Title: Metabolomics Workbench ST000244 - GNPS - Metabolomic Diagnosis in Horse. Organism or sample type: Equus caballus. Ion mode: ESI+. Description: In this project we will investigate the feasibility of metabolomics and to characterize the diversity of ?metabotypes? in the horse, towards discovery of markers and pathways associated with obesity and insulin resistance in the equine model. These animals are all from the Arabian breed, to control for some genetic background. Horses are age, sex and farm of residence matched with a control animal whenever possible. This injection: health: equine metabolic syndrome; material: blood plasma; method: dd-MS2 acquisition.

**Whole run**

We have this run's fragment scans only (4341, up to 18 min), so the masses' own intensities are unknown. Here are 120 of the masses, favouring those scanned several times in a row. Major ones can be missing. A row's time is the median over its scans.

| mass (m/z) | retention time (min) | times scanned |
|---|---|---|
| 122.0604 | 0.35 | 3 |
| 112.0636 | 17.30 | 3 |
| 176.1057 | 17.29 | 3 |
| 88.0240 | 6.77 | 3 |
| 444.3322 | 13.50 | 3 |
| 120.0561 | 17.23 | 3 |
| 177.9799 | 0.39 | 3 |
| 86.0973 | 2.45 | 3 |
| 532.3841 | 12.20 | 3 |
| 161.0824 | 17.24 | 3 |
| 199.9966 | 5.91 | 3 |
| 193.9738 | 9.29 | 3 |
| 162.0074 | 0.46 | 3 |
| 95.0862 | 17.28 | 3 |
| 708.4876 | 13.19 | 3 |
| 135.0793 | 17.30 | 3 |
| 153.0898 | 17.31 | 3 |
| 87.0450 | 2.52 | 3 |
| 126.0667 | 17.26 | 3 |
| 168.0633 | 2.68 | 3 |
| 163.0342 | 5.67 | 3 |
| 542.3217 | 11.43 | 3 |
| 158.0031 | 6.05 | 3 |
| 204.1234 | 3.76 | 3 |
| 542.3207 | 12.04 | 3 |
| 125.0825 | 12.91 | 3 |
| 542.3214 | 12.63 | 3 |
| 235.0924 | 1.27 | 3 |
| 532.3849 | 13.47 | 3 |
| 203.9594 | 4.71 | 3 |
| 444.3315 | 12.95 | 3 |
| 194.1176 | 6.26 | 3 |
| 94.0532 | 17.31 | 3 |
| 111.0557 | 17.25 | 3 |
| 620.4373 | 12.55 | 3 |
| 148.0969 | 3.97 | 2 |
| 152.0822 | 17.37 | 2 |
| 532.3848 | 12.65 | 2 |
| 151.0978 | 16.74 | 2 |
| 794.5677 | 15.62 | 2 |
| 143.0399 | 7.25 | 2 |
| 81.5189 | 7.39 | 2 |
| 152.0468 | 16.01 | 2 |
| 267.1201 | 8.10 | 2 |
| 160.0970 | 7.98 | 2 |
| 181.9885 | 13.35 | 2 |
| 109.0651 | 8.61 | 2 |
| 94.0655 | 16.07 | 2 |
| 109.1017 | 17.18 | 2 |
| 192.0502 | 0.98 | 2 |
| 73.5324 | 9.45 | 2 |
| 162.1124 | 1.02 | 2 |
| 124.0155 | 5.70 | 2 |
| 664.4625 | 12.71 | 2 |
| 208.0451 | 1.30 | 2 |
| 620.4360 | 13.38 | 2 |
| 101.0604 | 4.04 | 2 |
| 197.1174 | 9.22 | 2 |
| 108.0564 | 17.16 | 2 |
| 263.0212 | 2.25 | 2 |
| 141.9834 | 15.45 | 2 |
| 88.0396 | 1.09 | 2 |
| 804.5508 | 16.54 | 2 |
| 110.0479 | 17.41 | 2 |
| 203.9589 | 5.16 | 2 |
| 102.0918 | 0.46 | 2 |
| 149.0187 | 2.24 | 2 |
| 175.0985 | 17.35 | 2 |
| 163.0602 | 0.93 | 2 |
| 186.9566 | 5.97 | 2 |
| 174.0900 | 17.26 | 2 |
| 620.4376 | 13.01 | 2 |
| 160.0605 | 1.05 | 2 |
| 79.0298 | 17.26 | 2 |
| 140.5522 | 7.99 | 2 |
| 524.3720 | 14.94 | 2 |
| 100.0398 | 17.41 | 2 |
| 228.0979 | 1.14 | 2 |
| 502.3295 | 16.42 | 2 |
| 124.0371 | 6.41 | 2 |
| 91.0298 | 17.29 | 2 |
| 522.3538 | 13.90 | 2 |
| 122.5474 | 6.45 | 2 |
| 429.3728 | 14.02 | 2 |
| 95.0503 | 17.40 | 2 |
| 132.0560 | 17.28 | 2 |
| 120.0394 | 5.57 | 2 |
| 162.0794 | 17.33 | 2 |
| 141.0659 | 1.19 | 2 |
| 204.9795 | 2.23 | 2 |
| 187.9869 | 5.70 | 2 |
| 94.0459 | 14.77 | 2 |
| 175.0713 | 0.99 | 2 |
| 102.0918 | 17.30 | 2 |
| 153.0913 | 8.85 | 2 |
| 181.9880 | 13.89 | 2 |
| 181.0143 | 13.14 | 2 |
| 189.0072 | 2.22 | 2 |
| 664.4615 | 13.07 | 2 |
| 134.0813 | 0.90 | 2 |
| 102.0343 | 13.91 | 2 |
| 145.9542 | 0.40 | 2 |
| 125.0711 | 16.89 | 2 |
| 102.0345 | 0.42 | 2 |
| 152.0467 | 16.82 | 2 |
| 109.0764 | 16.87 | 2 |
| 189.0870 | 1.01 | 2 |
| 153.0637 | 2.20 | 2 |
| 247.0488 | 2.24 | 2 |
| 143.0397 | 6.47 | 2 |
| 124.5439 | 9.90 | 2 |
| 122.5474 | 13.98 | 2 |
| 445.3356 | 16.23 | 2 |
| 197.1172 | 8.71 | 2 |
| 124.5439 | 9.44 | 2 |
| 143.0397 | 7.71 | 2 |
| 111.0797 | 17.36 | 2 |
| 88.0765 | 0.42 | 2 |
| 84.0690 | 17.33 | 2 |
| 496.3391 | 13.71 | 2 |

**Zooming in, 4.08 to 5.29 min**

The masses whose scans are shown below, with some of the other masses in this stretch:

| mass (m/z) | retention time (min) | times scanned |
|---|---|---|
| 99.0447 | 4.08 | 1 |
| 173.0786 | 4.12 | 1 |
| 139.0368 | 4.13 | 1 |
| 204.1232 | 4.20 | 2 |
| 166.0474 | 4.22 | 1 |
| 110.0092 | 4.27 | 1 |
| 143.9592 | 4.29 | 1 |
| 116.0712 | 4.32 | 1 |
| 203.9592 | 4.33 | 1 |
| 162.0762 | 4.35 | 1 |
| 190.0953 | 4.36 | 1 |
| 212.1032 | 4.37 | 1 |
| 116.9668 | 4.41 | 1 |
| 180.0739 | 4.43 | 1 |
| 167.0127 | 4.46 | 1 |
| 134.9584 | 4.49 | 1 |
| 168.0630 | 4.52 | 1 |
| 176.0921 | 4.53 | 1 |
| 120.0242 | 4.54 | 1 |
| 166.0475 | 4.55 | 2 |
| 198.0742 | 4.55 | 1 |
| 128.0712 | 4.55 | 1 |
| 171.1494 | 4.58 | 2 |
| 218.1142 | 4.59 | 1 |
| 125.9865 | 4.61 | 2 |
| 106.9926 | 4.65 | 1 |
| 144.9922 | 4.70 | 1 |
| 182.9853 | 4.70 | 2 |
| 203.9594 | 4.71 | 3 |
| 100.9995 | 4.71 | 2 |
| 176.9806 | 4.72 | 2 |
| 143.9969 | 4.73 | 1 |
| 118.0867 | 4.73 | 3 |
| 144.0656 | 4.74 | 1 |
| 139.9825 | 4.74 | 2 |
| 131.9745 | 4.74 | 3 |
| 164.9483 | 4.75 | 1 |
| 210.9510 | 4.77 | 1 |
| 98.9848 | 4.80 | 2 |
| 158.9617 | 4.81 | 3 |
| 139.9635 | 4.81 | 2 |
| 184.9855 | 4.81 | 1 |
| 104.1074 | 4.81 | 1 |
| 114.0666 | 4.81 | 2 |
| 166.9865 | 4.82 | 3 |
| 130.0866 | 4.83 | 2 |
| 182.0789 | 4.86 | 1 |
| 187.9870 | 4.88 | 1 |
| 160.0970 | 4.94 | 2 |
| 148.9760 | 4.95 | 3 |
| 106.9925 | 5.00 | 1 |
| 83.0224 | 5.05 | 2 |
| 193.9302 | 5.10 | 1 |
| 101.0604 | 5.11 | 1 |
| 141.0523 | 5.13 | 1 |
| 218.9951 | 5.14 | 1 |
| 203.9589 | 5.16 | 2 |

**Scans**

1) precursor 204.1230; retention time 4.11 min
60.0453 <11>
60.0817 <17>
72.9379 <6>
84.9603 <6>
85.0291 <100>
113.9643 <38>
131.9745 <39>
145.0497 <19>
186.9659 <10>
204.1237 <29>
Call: Composition C9H18NO4+; not identified further. Confidence 1.00.
Peak assignments: 204.1237 precursor | 145.0497 C6H9O4+ (C3H9N lost) | 85.0291 C4H5O2+ | 60.0817 C3H10N+ | 60.0453 C2H6NO+

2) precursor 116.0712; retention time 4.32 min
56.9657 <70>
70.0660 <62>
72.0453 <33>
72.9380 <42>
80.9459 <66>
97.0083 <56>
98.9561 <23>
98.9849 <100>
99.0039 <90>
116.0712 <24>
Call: C5H10NO2+; most likely C5H9NO2 as [M+H]+. No structure assigned. Some main peaks are unassigned, so the spectrum may be mixed.

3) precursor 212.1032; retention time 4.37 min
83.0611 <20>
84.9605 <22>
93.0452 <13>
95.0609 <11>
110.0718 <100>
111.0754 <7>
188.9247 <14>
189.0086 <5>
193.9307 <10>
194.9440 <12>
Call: C9H14N3O3+; most likely C9H13N3O3 as [M+H]+. No structure assigned. Confidence 0.94. Likely class: Carboxylic acids and derivatives.
Peak assignments: 110.0718 C5H8N3+ | 95.0609 C5H7N2+ | 93.0452 C5H5N2+ | 83.0611 C4H7N2+

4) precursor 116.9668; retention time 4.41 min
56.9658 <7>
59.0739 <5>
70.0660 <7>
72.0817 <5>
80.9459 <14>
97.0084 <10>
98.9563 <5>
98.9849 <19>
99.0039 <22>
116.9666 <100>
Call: Precursor loses H2O to 98.9563, 2 H2O to 80.9459.

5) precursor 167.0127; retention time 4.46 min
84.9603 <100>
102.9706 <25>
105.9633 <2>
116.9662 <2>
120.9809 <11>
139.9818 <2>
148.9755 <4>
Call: Likely inorganic or metal-containing ion. Confidence 0.80.

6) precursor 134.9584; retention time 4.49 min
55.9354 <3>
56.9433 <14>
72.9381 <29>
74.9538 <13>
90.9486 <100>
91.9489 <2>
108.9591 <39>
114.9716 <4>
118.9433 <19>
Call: Likely inorganic or metal-containing ion. Confidence 0.80.

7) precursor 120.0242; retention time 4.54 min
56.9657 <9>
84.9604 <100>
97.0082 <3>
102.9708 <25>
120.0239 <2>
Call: Likely inorganic or metal-containing ion. Confidence 0.80.

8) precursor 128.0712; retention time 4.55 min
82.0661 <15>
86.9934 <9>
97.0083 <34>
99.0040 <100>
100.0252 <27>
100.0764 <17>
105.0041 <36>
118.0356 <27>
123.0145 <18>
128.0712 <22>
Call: Best ion formula, uncertain: C6H10NO2+. Another ion of the same compound would help confirm this. Some main peaks are unassigned, so the spectrum may be mixed.

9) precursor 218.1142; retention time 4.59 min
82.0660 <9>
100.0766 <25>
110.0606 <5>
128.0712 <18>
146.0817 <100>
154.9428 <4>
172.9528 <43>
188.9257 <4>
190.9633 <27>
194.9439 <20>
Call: By mass alone: 146.0817 C6H12NO3+, 128.0712 C6H10NO2+, 100.0766 C5H10NO+, 82.0660 C5H8N+.

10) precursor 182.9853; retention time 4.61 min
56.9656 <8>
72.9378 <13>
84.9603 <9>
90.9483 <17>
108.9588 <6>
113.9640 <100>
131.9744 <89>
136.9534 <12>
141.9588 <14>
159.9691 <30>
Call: Likely inorganic or metal-containing ion. Confidence 0.80.

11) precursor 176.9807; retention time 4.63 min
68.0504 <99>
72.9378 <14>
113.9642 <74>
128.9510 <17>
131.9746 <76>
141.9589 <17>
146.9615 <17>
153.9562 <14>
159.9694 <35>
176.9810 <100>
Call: Likely inorganic or metal-containing ion. Confidence 0.80.

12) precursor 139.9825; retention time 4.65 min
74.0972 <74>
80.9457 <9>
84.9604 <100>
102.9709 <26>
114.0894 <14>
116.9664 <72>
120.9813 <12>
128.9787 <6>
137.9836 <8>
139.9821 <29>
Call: Likely inorganic or metal-containing ion. Confidence 0.80.

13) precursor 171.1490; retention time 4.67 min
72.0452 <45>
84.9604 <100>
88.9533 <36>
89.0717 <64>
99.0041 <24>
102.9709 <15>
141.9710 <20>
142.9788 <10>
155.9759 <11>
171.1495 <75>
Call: Best ion formula, uncertain: C9H19N2O+. Some main peaks are unassigned, so the spectrum may be mixed.

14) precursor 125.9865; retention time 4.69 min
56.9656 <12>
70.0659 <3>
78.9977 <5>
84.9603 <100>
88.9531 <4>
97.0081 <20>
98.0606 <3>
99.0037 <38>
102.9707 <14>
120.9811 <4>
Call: Likely inorganic or metal-containing ion. Confidence 0.80.

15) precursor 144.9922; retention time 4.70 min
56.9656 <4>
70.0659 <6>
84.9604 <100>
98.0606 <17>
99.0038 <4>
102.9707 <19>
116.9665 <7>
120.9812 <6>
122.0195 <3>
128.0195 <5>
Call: Likely inorganic or metal-containing ion. This scan alone may not settle the call. Confidence 0.78.

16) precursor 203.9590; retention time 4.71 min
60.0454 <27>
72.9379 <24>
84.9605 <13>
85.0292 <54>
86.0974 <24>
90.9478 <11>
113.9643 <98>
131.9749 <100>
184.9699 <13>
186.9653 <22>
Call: Likely inorganic or metal-containing ion. Confidence 0.80.

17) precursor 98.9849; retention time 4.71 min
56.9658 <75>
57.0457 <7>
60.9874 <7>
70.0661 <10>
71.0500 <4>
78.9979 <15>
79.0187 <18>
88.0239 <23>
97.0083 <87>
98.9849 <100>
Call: Not annotated.

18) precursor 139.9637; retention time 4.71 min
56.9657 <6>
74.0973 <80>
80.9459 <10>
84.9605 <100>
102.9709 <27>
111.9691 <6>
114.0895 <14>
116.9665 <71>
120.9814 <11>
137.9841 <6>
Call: Likely inorganic or metal-containing ion. Confidence 0.80.

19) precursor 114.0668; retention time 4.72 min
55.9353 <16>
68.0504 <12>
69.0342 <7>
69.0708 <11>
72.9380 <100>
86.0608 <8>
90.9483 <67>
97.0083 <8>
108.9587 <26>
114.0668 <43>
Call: By mass alone: 86.0608 C4H8NO+, 69.0708 C5H9+, 69.0342 C4H5O+, 68.0504 C4H6N+.

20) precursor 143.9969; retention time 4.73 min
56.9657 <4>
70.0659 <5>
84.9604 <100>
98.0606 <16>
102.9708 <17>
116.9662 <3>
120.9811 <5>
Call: Probably not a sample metabolite as such: calcium adduct ion, CaC4H5N2Na+. Confidence 0.80.

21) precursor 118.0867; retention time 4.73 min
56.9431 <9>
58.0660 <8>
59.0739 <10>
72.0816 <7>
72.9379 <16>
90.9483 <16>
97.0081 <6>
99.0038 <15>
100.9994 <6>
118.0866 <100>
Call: Composition C5H12NO2+; not identified further.

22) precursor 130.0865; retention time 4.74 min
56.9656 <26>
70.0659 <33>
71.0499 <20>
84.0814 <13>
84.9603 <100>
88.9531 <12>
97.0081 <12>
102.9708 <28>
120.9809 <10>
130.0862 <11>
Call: Best ion formula, uncertain: C6H12NO2+. The call may need more than this one scan. Some main peaks are unassigned, so the spectrum may be mixed.

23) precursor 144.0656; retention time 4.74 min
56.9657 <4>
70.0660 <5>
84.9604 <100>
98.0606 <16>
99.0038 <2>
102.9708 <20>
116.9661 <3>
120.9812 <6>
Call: Composition C6H10NO3+; not identified further. Some main peaks are unassigned, so the spectrum may be mixed.

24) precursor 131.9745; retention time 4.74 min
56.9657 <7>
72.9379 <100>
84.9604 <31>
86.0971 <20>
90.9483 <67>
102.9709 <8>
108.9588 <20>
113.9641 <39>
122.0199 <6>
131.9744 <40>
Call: Likely inorganic or metal-containing ion. Confidence 0.80.

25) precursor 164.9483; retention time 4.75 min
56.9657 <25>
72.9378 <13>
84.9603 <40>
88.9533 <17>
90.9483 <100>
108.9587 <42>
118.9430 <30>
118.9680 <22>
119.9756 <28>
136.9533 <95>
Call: Likely inorganic or metal-containing ion. Confidence 0.80.

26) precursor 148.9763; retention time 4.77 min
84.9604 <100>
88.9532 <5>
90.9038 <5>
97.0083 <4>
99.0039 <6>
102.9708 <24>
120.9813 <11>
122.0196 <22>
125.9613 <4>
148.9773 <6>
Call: Likely inorganic or metal-containing ion. Confidence 0.80.

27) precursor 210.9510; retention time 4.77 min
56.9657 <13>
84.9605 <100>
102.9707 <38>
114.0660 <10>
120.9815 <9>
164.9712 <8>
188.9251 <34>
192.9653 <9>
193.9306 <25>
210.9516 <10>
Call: Likely inorganic or metal-containing ion. Confidence 0.80.

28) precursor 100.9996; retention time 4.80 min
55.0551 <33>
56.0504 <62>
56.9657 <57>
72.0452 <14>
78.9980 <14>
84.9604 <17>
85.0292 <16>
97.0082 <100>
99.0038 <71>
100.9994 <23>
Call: No annotation.

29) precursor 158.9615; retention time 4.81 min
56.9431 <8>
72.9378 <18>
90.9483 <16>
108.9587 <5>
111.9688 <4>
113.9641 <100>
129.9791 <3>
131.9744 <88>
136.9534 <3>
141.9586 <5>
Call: Likely salt cluster ion. Confidence 0.80.

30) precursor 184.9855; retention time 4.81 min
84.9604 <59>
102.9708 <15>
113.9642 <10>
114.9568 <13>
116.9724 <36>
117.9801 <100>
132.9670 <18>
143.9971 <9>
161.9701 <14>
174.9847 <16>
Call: Likely inorganic or metal-containing ion. Confidence 0.80.

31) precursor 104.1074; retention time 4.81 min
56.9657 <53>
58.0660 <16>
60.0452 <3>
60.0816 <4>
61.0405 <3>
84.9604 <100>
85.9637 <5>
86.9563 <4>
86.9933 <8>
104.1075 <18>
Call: Best ion formula, uncertain: C5H14NO+. Some main peaks are unassigned, so the spectrum may be mixed.

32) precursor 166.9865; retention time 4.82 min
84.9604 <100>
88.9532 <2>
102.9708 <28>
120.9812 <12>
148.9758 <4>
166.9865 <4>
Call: Likely inorganic or metal-containing ion. Confidence 0.80.

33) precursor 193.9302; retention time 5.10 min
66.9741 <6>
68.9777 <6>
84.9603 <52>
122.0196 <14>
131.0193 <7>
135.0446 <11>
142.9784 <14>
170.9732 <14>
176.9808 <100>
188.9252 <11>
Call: Likely inorganic or metal-containing ion. Confidence 0.80.

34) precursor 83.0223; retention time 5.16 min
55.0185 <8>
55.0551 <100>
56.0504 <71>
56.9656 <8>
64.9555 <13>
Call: Not annotated.

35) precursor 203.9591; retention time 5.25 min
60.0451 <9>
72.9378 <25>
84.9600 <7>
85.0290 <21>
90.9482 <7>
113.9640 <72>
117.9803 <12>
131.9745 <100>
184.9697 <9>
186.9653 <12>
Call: Likely inorganic or metal-containing ion. Confidence 0.80.

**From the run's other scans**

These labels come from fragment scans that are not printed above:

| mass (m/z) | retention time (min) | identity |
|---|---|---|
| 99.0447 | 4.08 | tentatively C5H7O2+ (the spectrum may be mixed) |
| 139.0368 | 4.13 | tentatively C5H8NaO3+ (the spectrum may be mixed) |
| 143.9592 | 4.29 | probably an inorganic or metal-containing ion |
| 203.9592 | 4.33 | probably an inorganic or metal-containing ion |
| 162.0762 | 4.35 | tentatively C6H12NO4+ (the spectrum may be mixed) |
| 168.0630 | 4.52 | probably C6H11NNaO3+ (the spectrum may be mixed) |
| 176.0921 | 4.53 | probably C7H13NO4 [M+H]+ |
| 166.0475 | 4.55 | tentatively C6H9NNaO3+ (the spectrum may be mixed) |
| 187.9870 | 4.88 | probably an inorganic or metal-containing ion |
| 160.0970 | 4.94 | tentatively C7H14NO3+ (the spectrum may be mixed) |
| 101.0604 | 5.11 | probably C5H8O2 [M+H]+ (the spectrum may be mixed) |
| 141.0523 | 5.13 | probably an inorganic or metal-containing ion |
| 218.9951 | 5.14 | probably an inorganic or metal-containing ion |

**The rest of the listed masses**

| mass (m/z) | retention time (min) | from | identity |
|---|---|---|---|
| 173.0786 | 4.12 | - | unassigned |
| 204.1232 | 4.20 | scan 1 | C9H18NO4+ |
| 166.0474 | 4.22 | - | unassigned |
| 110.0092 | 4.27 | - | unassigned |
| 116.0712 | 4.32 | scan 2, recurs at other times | probably C5H9NO2 [M+H]+ (the spectrum may be mixed) (perhaps background, or a peak's tail) |
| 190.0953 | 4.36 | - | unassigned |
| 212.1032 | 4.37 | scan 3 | probably C9H13N3O3 [M+H]+ |
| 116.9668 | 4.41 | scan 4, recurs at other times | unassigned (perhaps background, or a peak's tail) |
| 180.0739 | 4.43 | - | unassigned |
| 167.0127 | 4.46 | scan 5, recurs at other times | probably an inorganic or metal-containing ion (perhaps background, or a peak's tail) |
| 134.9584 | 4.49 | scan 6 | probably an inorganic or metal-containing ion |
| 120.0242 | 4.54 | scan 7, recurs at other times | probably an inorganic or metal-containing ion (perhaps background, or a peak's tail) |
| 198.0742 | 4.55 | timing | probably [M+Na]+ of the molecule that gives 176.0921 (C7H13NO4) |
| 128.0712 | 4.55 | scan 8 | tentatively C6H10NO2+ (the spectrum may be mixed) |
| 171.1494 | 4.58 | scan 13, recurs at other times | tentatively C9H19N2O+ (the spectrum may be mixed) (perhaps background, or a peak's tail) |
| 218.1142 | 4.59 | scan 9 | unassigned |
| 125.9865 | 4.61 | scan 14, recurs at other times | probably an inorganic or metal-containing ion (perhaps background, or a peak's tail) |
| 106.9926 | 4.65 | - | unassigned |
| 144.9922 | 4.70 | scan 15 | probably an inorganic or metal-containing ion |
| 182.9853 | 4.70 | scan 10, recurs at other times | probably an inorganic or metal-containing ion (perhaps background, or a peak's tail) |
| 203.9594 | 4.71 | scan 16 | probably an inorganic or metal-containing ion |
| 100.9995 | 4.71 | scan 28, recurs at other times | unassigned (perhaps background, or a peak's tail) |
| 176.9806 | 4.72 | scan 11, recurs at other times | probably an inorganic or metal-containing ion (perhaps background, or a peak's tail) |
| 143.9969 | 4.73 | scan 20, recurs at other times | probably a calcium adduct ion (perhaps background, or a peak's tail) |
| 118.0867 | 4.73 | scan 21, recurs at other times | probably C5H12NO2+ (perhaps background, or a peak's tail) |
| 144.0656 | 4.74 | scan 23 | probably C6H10NO3+ (the spectrum may be mixed) |
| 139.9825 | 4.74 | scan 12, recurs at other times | probably an inorganic or metal-containing ion (perhaps background, or a peak's tail) |
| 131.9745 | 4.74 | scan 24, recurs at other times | probably an inorganic or metal-containing ion (perhaps background, or a peak's tail) |
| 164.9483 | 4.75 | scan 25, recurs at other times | probably an inorganic or metal-containing ion (perhaps background, or a peak's tail) |
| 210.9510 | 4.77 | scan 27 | probably an inorganic or metal-containing ion |
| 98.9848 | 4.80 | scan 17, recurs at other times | unassigned (perhaps background, or a peak's tail) |
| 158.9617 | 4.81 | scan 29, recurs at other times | probably a salt cluster ion (perhaps background, or a peak's tail) |
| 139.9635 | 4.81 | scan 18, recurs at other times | probably an inorganic or metal-containing ion (perhaps background, or a peak's tail) |
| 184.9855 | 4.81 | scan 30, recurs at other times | probably an inorganic or metal-containing ion (perhaps background, or a peak's tail) |
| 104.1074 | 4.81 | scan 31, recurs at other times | tentatively C5H14NO+ (the spectrum may be mixed) (perhaps background, or a peak's tail) |
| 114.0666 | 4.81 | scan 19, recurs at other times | unassigned (perhaps background, or a peak's tail) |
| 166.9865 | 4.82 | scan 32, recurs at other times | probably an inorganic or metal-containing ion (perhaps background, or a peak's tail) |
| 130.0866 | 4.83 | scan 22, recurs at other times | tentatively C6H12NO2+ (the spectrum may be mixed) (perhaps background, or a peak's tail) |
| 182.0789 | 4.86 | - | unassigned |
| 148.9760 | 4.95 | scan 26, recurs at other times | probably an inorganic or metal-containing ion (perhaps background, or a peak's tail) |
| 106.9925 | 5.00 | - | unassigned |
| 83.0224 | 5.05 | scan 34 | unassigned |
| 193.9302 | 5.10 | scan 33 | probably an inorganic or metal-containing ion |
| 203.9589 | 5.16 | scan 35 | probably an inorganic or metal-containing ion |

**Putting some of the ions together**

- At 4.53 min, 2 masses probably come from one molecule, C7H13NO4: 176.0921 [M+H]+ and 198.0742 [M+Na]+.